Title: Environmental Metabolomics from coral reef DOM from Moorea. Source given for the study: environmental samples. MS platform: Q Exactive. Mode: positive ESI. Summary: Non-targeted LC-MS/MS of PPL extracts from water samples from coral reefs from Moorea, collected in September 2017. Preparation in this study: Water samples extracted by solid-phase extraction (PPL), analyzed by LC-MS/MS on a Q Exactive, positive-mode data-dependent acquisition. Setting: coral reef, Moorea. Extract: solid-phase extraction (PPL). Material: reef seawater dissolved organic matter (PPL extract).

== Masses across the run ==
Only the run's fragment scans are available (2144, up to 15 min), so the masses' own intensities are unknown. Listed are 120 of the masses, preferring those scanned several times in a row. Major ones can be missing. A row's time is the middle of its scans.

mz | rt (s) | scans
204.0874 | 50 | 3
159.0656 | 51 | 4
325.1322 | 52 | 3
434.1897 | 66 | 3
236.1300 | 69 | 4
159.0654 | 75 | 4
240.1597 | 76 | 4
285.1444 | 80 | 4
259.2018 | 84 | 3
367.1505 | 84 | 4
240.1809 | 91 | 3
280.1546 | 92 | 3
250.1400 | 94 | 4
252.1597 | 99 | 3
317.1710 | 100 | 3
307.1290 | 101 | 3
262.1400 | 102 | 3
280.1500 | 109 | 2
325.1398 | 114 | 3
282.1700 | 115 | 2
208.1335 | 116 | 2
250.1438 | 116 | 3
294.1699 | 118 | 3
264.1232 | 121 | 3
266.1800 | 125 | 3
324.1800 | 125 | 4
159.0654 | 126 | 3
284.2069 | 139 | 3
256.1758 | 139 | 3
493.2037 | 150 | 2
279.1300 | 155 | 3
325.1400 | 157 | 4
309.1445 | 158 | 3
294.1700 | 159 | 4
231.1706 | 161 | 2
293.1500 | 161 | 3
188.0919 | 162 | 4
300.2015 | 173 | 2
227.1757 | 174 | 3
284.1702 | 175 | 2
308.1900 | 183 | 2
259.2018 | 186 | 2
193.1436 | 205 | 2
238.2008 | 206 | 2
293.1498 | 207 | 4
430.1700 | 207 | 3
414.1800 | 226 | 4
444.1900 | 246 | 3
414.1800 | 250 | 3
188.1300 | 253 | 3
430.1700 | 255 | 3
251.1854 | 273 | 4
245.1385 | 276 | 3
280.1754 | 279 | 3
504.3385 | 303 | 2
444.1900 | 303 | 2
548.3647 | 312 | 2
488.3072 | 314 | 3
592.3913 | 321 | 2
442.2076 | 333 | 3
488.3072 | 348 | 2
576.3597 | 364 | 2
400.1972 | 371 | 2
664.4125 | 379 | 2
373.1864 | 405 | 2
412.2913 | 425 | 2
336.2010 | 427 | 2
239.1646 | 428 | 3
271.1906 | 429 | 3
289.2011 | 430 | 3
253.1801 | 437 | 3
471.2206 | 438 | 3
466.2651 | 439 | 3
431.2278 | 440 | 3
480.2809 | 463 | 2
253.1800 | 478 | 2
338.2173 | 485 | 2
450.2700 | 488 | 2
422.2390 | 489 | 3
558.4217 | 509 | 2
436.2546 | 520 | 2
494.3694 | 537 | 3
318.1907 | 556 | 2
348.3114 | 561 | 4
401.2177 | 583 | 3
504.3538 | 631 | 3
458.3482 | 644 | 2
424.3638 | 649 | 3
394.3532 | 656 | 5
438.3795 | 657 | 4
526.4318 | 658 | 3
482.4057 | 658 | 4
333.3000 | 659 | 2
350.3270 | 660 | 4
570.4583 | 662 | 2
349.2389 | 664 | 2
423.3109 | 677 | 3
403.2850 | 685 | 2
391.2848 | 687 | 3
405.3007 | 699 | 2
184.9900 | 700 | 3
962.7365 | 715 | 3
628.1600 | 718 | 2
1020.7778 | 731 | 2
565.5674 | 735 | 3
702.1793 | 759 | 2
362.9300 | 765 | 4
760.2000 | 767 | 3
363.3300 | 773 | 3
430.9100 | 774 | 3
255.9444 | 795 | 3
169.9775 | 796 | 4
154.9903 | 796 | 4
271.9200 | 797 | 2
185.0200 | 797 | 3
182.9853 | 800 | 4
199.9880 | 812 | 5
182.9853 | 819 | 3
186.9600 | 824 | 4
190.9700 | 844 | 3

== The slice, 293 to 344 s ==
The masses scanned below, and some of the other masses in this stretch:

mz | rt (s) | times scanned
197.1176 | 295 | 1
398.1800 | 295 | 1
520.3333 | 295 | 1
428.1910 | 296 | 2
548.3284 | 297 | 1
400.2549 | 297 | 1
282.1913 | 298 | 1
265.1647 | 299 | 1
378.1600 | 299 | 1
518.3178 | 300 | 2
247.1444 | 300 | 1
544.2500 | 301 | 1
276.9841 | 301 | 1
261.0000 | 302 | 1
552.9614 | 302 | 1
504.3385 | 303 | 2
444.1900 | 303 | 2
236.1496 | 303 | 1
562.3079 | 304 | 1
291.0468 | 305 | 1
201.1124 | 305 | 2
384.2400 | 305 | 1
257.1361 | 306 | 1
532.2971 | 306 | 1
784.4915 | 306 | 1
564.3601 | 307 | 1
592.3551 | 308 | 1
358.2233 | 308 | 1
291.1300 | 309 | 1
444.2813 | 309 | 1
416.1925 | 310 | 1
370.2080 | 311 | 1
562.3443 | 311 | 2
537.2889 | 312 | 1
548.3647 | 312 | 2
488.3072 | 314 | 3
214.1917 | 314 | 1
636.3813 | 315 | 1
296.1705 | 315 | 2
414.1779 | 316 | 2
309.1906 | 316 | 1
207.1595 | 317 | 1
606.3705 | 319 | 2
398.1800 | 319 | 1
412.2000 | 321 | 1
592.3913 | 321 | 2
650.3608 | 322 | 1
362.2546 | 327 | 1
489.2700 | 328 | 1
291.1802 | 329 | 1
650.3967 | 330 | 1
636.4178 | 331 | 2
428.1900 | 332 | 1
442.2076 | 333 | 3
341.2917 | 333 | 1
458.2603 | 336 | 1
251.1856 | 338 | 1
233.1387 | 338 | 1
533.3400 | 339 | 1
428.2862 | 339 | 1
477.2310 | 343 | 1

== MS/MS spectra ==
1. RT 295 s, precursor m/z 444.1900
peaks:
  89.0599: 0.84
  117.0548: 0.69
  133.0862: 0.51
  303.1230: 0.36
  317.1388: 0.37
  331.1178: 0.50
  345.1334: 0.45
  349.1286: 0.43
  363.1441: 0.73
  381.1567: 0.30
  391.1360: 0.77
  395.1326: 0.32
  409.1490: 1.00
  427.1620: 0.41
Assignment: Low-mass fragments fit 133.0862 C6H13O3+, 117.0548 C5H9O3+, 89.0599 C4H9O2+.

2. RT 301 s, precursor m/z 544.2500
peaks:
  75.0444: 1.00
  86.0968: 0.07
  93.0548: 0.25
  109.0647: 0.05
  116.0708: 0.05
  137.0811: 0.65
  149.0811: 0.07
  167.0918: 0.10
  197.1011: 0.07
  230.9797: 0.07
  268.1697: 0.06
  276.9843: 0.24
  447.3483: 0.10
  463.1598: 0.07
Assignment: Low-mass fragments fit 167.0918 C6H15O5+, 149.0811 C6H13O4+, 137.0811 C5H13O4+, 116.0708 C5H10NO2+, 109.0647 C7H9O+, 93.0548 C3H9O3+, 86.0968 C5H12N+, 75.0444 C3H7O2+.

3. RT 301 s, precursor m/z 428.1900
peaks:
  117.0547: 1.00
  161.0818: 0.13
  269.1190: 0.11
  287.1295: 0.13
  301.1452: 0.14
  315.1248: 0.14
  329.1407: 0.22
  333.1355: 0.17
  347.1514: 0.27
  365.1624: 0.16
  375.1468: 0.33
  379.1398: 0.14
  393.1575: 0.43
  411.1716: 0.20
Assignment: Ion formula probably C20H30NO9+. This scan alone may not settle the call.

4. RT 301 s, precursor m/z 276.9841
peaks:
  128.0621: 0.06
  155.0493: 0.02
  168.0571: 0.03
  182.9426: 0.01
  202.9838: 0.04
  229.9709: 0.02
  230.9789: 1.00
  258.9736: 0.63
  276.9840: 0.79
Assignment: Likely inorganic or metal-containing ion. Confidence 0.80.

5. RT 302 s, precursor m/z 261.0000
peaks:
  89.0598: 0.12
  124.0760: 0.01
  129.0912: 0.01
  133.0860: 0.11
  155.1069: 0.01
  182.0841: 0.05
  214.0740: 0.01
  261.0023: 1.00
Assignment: No annotation.

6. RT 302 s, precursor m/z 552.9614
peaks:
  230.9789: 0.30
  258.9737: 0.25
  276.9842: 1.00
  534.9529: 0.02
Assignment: Likely inorganic or metal-containing ion. Confidence 0.80.

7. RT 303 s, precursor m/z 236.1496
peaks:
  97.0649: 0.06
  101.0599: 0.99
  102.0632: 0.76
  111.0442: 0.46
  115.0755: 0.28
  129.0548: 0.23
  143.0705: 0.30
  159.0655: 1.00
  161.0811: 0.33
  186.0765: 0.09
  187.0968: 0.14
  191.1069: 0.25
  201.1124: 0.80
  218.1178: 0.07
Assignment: Ion formula probably C10H22NO5+. Confidence 0.76.
Peak formulas, by exact mass:
  m/z 97.0649 C6H9O+
  m/z 101.0599 C5H9O2+ (loss of C5H13NO3)
  m/z 111.0442 C6H7O2+
  m/z 115.0755 C6H11O2+ (loss of C4H11NO3)
  m/z 129.0548 C6H9O3+
  m/z 143.0705 C7H11O3+
  m/z 159.0655 C7H11O4+
  m/z 161.0811 C7H13O4+ (loss of C3H9NO)
  m/z 187.0968 C9H15O4+
  m/z 201.1124 C10H17O4+ (loss of H2O + NH3)

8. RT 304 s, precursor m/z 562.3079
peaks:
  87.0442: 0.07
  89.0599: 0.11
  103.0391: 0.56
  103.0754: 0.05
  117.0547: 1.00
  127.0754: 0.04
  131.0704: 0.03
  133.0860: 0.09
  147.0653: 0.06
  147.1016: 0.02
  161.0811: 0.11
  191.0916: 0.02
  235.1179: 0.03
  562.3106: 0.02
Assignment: Tentatively COC(=O)COCCOCCOCCOCCOCCOCCOCCOCCOCCOCC(=O)O (C23H44O14, [M+NH4]+). Confidence 0.63.
Peak formulas, by exact mass:
  m/z 87.0442 C4H7O2+
  m/z 89.0599 C4H9O2+
  m/z 103.0391 C4H7O3+
  m/z 103.0754 C5H11O2+
  m/z 117.0547 C5H9O3+
  m/z 133.0860 C6H13O3+
  m/z 147.0653 C6H11O4+
  m/z 161.0811 C7H13O4+
  m/z 562.3106 C23H48NO14+ precursor
Ranked candidates for C23H44O14 [M+NH4]+:
  COC(=O)COCCOCCOCCOCCOCCOCCOCCOCCOCCOCC(=O)O, p=0.63
  none of these, p=0.37

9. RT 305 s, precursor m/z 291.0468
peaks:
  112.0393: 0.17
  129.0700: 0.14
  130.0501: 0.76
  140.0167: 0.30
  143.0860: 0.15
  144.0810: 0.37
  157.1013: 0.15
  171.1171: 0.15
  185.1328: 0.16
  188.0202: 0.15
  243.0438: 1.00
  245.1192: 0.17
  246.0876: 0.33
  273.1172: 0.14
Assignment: Ion formula probably C10H15N2O4S2+. This scan alone may not settle the call. Confidence 0.85.
Peak formulas, by exact mass:
  m/z 112.0393 C5H6NO2+ (loss of C5H9NO2S2)
  m/z 129.0700 C10H9+
  m/z 130.0501 C5H8NO3+ (loss of C5H7NOS2)
  m/z 140.0167 C6H6NOS+ (loss of C4H9NO3S)
  m/z 144.0810 C10H10N+
  m/z 188.0202 C7H10NOS2+ (loss of C3H5NO3)
  m/z 243.0438 C9H11N2O4S+ (loss of CH4S)

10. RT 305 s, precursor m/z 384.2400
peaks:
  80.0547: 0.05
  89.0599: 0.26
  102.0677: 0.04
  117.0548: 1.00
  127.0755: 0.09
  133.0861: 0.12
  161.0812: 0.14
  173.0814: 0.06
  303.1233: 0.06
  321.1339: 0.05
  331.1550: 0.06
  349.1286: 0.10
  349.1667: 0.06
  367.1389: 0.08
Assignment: Ion formula probably C20H34NO6+. The call may need more than this one scan. Confidence 0.62.
Peak formulas, by exact mass:
  m/z 89.0599 C4H9O2+
  m/z 117.0548 C5H9O3+
  m/z 127.0755 C7H11O2+
  m/z 133.0861 C6H13O3+
  m/z 161.0812 C7H13O4+
  m/z 173.0814 C8H13O4+

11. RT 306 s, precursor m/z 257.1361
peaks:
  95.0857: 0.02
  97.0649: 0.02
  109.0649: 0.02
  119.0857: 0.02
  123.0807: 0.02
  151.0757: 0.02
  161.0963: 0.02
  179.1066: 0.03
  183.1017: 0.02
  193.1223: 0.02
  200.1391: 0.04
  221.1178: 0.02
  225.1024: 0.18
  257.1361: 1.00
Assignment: Ion formula probably C11H22NaO5+. This ion alone may not settle the call.

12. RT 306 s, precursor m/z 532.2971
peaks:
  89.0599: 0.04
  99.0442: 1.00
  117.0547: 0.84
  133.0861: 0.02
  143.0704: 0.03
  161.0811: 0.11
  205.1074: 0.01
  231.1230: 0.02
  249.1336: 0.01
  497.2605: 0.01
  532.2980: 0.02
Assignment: [M+NH4]+ of C22H42O13; a weak lead is O=C(O)CCOCCOCCOCCOCCOCCOCCOCCOCCOCCC(=O)O or something close to it. Confidence 0.51.
Peak formulas, by exact mass:
  m/z 99.0442 C5H7O2+
  m/z 117.0547 C5H9O3+
  m/z 161.0811 C7H13O4+
  m/z 532.2980 C22H46NO13+ precursor
Ranked candidates for C22H42O13 [M+NH4]+:
  O=C(O)CCOCCOCCOCCOCCOCCOCCOCCOCCOCCC(=O)O, p=0.38
  O=C(CCOCCC(=O)OCCOCCOCCOCCO)OCCOCCOCCOCCO (in silico), p=0.05
  none of these, p=0.57

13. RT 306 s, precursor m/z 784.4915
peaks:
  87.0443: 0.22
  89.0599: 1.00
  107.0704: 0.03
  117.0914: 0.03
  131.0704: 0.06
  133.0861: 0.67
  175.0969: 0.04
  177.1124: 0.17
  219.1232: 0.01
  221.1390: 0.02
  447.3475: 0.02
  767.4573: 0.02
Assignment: [M+NH4]+ of C34H70O18, probably HO-PEG17-OH, OCCOCCOCCOCCOCCOCCOCCOCCOCCOCCOCCOCCOCCOCCOCCOCCOCCO. Confidence 0.87.
Peak formulas, by exact mass:
  m/z 87.0443 C4H7O2+
  m/z 89.0599 C4H9O2+ from *CCOCCO
  m/z 131.0704 C6H11O3+
  m/z 133.0861 C6H13O3+ from *CCOCCOCCO
  m/z 177.1124 C8H17O4+ from *CCOCCOCCOCCO
Ranked candidates for C34H70O18 [M+NH4]+:
  HO-PEG17-OH, OCCOCCOCCOCCOCCOCCOCCOCCOCCOCCOCCOCCOCCOCCOCCOCCOCCO, p=0.87
  none of these, p=0.13

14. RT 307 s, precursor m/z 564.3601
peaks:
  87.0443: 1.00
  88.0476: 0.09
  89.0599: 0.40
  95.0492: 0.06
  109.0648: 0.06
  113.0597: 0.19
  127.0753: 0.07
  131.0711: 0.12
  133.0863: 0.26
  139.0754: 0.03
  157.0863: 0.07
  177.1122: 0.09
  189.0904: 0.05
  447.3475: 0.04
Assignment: [M+NH4]+ of C24H50O13, probably dodecaethylene glycol, OCCOCCOCCOCCOCCOCCOCCOCCOCCOCCOCCOCCO. Confidence 0.82. Class: Organooxygen compounds.
Peak formulas, by exact mass:
  m/z 87.0443 C4H7O2+
  m/z 89.0599 C4H9O2+ from *CCOCCO
  m/z 95.0492 C6H7O+
  m/z 109.0648 C7H9O+
  m/z 113.0597 C6H9O2+
  m/z 127.0753 C7H11O2+
  m/z 131.0711 C6H11O3+
  m/z 133.0863 C6H13O3+ from *CCOCCOCCO
  m/z 157.0863 C8H13O3+
  m/z 177.1122 C8H17O4+ from *CCOCCOCCOCCO
  m/z 189.0904 C12H13O2+
Ranked candidates for C24H50O13 [M+NH4]+:
  dodecaethylene glycol, OCCOCCOCCOCCOCCOCCOCCOCCOCCOCCOCCOCCO, p=0.82
  none of these, p=0.18

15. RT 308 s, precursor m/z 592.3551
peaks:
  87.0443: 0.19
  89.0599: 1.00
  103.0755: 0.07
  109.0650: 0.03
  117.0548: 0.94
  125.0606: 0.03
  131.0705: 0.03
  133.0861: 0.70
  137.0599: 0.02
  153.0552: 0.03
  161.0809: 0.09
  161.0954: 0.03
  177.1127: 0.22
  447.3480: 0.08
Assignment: [M+NH4]+ of C25H50O14, probably COC(=O)COCCOCCOCCOCCOCCOCCOCCOCCOCCOCCOCCO. Confidence 0.72.
Peak formulas, by exact mass:
  m/z 87.0443 C4H7O2+
  m/z 89.0599 C4H9O2+ from *CCOCCO
  m/z 103.0755 C5H11O2+
  m/z 117.0548 C5H9O3+
  m/z 133.0861 C6H13O3+ from *CCOCCOCCO
  m/z 161.0809 C7H13O4+
  m/z 177.1127 C8H17O4+ from *CCOCCOCCOCCO
Ranked candidates for C25H50O14 [M+NH4]+:
  COC(=O)COCCOCCOCCOCCOCCOCCOCCOCCOCCOCCOCCO, p=0.72
  none of these, p=0.28

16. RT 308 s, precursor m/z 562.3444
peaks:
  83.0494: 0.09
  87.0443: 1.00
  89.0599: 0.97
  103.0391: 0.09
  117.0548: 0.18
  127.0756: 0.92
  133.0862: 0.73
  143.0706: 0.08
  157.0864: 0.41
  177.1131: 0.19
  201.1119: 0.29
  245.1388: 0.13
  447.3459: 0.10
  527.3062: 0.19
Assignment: C24H52NO13+; most likely C24H48O13 as [M+NH4]+. No structure assigned. Confidence 0.89.
Peak formulas, by exact mass:
  m/z 83.0494 C5H7O+
  m/z 87.0443 C4H7O2+
  m/z 89.0599 C4H9O2+
  m/z 103.0391 C4H7O3+
  m/z 117.0548 C5H9O3+
  m/z 127.0756 C7H11O2+
  m/z 133.0862 C6H13O3+
  m/z 143.0706 C7H11O3+
  m/z 157.0864 C8H13O3+
  m/z 177.1131 C8H17O4+
  m/z 201.1119 C10H17O4+
  m/z 245.1388 C12H21O5+
  m/z 527.3062 C24H47O12+ (loss of H2O + NH3)

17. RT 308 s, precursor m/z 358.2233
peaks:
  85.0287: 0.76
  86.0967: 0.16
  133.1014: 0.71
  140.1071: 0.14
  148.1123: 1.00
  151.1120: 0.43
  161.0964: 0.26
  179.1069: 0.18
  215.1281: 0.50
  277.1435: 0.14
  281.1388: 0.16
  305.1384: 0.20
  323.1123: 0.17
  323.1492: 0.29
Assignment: Candidate ion formulas, none certain: C18H32NO6+ 0.60. Assuming C18H32NO6+: fragments: 281.1388 C15H21O5+, 277.1435 C16H21O4+, 215.1281 C11H19O4+, 179.1069 C11H15O2+, 161.0964 C11H13O+, 151.1120 C10H15O+, 133.1014 C10H13+, 85.0287 C4H5O2+.

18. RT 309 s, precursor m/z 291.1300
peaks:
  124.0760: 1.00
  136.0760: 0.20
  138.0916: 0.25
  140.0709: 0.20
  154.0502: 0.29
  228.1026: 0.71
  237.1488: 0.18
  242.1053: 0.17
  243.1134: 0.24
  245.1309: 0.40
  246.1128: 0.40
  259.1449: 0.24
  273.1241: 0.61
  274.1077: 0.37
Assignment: Low-mass fragments fit 154.0502 C7H8NO3+, 140.0709 C7H10NO2+, 138.0916 C8H12NO+, 136.0760 C8H10NO+, 124.0760 C7H10NO+.

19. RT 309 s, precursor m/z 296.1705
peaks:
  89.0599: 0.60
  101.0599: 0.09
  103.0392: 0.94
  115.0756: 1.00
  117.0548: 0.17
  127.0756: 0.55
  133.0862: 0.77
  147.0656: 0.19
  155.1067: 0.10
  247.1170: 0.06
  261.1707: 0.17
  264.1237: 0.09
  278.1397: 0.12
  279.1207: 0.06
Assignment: C12H26NO7+; most likely C12H22O7 as [M+NH4]+. No structure assigned. This scan alone may not settle the call. Confidence 0.83.
Peak formulas, by exact mass:
  m/z 89.0599 C4H9O2+
  m/z 101.0599 C5H9O2+ (loss of C7H17NO5)
  m/z 103.0392 C4H7O3+ (loss of C8H19NO4)
  m/z 115.0756 C6H11O2+ (loss of C6H15NO5)
  m/z 117.0548 C5H9O3+ (loss of C7H17NO4)
  m/z 127.0756 C7H11O2+
  m/z 133.0862 C6H13O3+ (loss of C6H13NO4)
  m/z 147.0656 C6H11O4+ (loss of C6H15NO3)
  m/z 155.1067 C9H15O2+
  m/z 247.1170 C11H19O6+

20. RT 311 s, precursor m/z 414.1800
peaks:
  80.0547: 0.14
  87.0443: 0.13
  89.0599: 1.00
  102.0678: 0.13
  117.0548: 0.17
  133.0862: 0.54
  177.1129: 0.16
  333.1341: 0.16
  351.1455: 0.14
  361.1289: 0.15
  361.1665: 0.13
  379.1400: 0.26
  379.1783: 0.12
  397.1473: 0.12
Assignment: Likely metal adduct ion. This scan alone may not settle the call. Confidence 0.73.

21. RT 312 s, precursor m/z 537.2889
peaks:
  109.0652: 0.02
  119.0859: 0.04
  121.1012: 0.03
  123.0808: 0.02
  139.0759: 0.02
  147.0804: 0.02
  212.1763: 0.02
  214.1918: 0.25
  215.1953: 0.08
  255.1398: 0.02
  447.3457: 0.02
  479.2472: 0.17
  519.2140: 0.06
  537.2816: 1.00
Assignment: Low-mass fragments fit 139.0759 C8H11O2+, 123.0808 C8H11O+, 121.1012 C9H13+, 119.0859 C9H11+, 109.0652 C7H9O+.

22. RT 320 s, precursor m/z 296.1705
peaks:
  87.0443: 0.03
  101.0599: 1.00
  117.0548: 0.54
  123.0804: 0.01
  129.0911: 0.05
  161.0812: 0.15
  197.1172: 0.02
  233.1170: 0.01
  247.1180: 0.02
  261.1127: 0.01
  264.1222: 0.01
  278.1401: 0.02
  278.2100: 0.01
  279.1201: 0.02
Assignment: C12H26NO7+; most likely C12H22O7 as [M+NH4]+. No structure assigned. Confidence 0.93.
Peak formulas, by exact mass:
  m/z 101.0599 C5H9O2+ (loss of C7H17NO5)
  m/z 117.0548 C5H9O3+ (loss of C7H17NO4)
  m/z 129.0911 C7H13O2+ (loss of C5H13NO5)
  m/z 161.0812 C7H13O4+ (loss of C5H13NO3)

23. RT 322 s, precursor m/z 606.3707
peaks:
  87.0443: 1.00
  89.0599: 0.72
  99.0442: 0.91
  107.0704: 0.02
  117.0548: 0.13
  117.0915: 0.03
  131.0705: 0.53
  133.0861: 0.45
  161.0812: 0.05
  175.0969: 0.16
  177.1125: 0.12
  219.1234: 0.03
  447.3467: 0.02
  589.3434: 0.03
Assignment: C26H56NO14+; most likely C26H52O14 as [M+NH4]+. No structure assigned. Confidence 0.99.
Peak formulas, by exact mass:
  m/z 87.0443 C4H7O2+
  m/z 89.0599 C4H9O2+
  m/z 99.0442 C5H7O2+
  m/z 117.0548 C5H9O3+
  m/z 131.0705 C6H11O3+
  m/z 133.0861 C6H13O3+
  m/z 161.0812 C7H13O4+
  m/z 175.0969 C8H15O4+
  m/z 177.1125 C8H17O4+
Ranked candidates for C26H52O14 [M+NH4]+:
  COC(=O)CCOCCOCCOCCOCCOCCOCCOCCOCCOCCOCCOCCO, p=0.47
  none of these, p=0.53

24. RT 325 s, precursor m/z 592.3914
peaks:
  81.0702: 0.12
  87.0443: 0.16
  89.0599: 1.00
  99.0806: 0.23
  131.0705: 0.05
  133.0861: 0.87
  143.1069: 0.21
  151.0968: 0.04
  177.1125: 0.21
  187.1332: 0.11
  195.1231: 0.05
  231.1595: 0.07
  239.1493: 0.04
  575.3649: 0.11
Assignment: C26H58NO13+; most likely C26H54O13 as [M+NH4]+. No structure assigned. Confidence 0.99.
Peak formulas, by exact mass:
  m/z 81.0702 C6H9+
  m/z 87.0443 C4H7O2+
  m/z 89.0599 C4H9O2+
  m/z 99.0806 C6H11O+
  m/z 131.0705 C6H11O3+
  m/z 133.0861 C6H13O3+
  m/z 143.1069 C8H15O2+
  m/z 177.1125 C8H17O4+
  m/z 187.1332 C10H19O3+
  m/z 195.1231 C8H19O5+
  m/z 231.1595 C12H23O4+
  m/z 239.1493 C10H23O6+
  m/z 575.3649 C26H55O13+ (loss of NH3)

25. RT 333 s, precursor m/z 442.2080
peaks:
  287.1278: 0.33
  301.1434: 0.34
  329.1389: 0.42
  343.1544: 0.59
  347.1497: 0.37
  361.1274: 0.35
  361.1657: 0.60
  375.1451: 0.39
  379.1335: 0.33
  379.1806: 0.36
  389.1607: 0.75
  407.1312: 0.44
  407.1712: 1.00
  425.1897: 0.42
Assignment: C21H32NO9+; most likely C21H28O9 as [M+NH4]+. No structure assigned. Confidence 0.96.
Peak formulas, by exact mass:
  m/z 301.1434 C18H21O4+
  m/z 329.1389 C19H21O5+
  m/z 343.1544 C20H23O5+
  m/z 347.1497 C19H23O6+
  m/z 361.1274 C19H21O7+
  m/z 361.1657 C20H25O6+
  m/z 375.1451 C20H23O7+
  m/z 389.1607 C21H25O7+ (loss of 2 H2O + NH3)
  m/z 407.1712 C21H27O8+ (loss of H2O + NH3)

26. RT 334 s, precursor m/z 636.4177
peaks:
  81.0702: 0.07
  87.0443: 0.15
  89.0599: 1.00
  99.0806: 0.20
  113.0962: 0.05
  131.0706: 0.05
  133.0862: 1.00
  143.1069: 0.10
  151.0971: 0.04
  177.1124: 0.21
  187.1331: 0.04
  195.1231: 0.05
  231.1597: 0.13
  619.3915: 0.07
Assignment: C28H62NO14+; most likely C28H58O14 as [M+NH4]+. No structure assigned. Confidence 0.99.
Peak formulas, by exact mass:
  m/z 81.0702 C6H9+
  m/z 87.0443 C4H7O2+
  m/z 89.0599 C4H9O2+
  m/z 99.0806 C6H11O+
  m/z 113.0962 C7H13O+
  m/z 131.0706 C6H11O3+
  m/z 133.0862 C6H13O3+
  m/z 143.1069 C8H15O2+
  m/z 151.0971 C6H15O4+
  m/z 177.1124 C8H17O4+
  m/z 187.1331 C10H19O3+
  m/z 195.1231 C8H19O5+
  m/z 231.1597 C12H23O4+
  m/z 619.3915 C28H59O14+ (loss of NH3)

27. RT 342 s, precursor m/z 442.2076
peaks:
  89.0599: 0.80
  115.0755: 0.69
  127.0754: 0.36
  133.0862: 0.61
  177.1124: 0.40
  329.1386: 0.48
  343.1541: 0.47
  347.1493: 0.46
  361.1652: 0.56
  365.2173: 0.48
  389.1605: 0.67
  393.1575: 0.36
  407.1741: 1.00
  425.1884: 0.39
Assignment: C21H32NO9+; most likely C21H28O9 as [M+NH4]+. No structure assigned. Confidence 0.95.
Peak formulas, by exact mass:
  m/z 89.0599 C4H9O2+
  m/z 115.0755 C6H11O2+
  m/z 127.0754 C7H11O2+
  m/z 133.0862 C6H13O3+
  m/z 177.1124 C8H17O4+
  m/z 329.1386 C19H21O5+
  m/z 343.1541 C20H23O5+
  m/z 347.1493 C19H23O6+
  m/z 361.1652 C20H25O6+
  m/z 389.1605 C21H25O7+ (loss of 2 H2O + NH3)

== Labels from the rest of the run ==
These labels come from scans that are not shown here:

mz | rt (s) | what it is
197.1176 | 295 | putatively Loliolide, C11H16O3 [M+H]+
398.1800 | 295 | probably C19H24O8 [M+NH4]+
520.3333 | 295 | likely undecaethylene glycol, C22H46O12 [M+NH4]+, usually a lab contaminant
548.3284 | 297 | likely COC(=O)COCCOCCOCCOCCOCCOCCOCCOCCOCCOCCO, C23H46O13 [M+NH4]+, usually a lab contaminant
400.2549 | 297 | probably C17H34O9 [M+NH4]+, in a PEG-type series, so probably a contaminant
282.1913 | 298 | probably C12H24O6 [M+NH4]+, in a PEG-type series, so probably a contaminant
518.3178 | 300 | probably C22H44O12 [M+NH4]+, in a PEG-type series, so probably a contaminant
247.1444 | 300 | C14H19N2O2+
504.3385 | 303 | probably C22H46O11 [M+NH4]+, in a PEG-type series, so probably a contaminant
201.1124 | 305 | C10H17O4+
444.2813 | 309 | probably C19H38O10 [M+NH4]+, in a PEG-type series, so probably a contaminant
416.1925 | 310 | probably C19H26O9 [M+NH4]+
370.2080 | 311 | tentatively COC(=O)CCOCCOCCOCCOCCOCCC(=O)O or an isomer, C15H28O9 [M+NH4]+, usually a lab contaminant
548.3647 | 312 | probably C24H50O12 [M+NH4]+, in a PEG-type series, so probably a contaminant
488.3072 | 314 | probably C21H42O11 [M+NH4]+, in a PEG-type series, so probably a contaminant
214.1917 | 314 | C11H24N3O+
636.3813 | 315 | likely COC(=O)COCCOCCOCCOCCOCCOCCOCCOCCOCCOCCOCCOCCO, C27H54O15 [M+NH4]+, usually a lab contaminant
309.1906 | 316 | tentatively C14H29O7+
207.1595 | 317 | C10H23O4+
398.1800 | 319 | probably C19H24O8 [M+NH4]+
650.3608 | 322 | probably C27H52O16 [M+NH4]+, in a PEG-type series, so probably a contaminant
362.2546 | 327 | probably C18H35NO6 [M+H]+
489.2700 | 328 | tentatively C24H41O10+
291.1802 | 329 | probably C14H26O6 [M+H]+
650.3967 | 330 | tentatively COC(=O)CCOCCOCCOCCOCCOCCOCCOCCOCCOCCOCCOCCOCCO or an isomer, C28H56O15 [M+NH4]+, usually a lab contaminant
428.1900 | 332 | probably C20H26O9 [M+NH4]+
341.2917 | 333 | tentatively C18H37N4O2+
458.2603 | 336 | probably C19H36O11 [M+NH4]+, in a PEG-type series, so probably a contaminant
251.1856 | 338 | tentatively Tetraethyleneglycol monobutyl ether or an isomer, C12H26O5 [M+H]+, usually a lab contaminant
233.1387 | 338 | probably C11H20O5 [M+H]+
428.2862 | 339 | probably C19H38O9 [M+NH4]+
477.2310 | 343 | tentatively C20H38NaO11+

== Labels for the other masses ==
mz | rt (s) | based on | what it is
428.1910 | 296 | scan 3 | tentatively C20H30NO9+
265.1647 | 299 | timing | probably [M+H]+ of the molecule that gives 282.1913 (C12H24O6), in a PEG-type series, so probably a contaminant
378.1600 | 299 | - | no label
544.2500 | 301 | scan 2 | no label
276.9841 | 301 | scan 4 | probably an inorganic or metal-containing ion
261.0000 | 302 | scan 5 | no label
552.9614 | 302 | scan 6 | probably an inorganic or metal-containing ion
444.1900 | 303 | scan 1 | no label
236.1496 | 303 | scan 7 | tentatively C10H22NO5+
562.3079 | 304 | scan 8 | tentatively COC(=O)COCCOCCOCCOCCOCCOCCOCCOCCOCCOCC(=O)O, C23H44O14 [M+NH4]+, usually a lab contaminant
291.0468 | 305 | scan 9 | tentatively C10H15N2O4S2+
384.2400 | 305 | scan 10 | tentatively C20H34NO6+
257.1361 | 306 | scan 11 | tentatively C11H22NaO5+
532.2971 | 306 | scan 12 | tentatively O=C(O)CCOCCOCCOCCOCCOCCOCCOCCOCCOCCC(=O)O or an isomer, C22H42O13 [M+NH4]+, usually a lab contaminant
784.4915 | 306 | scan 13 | likely HO-PEG17-OH, C34H70O18 [M+NH4]+, usually a lab contaminant
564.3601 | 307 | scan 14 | likely dodecaethylene glycol, C24H50O13 [M+NH4]+, usually a lab contaminant
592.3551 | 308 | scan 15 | likely COC(=O)COCCOCCOCCOCCOCCOCCOCCOCCOCCOCCOCCO, C25H50O14 [M+NH4]+, usually a lab contaminant
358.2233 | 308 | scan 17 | no label
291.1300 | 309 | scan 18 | no label
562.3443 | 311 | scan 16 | probably C24H48O13 [M+NH4]+, in a PEG-type series, so probably a contaminant
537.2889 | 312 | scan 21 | no label
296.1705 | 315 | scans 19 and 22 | probably C12H22O7 [M+NH4]+
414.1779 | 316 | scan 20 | probably a metal adduct ion
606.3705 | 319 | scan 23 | probably C26H52O14 [M+NH4]+, in a PEG-type series, so probably a contaminant
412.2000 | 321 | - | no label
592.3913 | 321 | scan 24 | probably C26H54O13 [M+NH4]+, in a PEG-type series, so probably a contaminant
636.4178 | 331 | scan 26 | probably C28H58O14 [M+NH4]+, in a PEG-type series, so probably a contaminant
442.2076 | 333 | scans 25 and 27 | probably C21H28O9 [M+NH4]+
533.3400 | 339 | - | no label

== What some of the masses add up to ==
- At 298 s, 2 masses probably come from one molecule, C12H24O6, in a PEG-type series, so probably a contaminant: 282.1913 [M+NH4]+ and 265.1647 [M+H]+.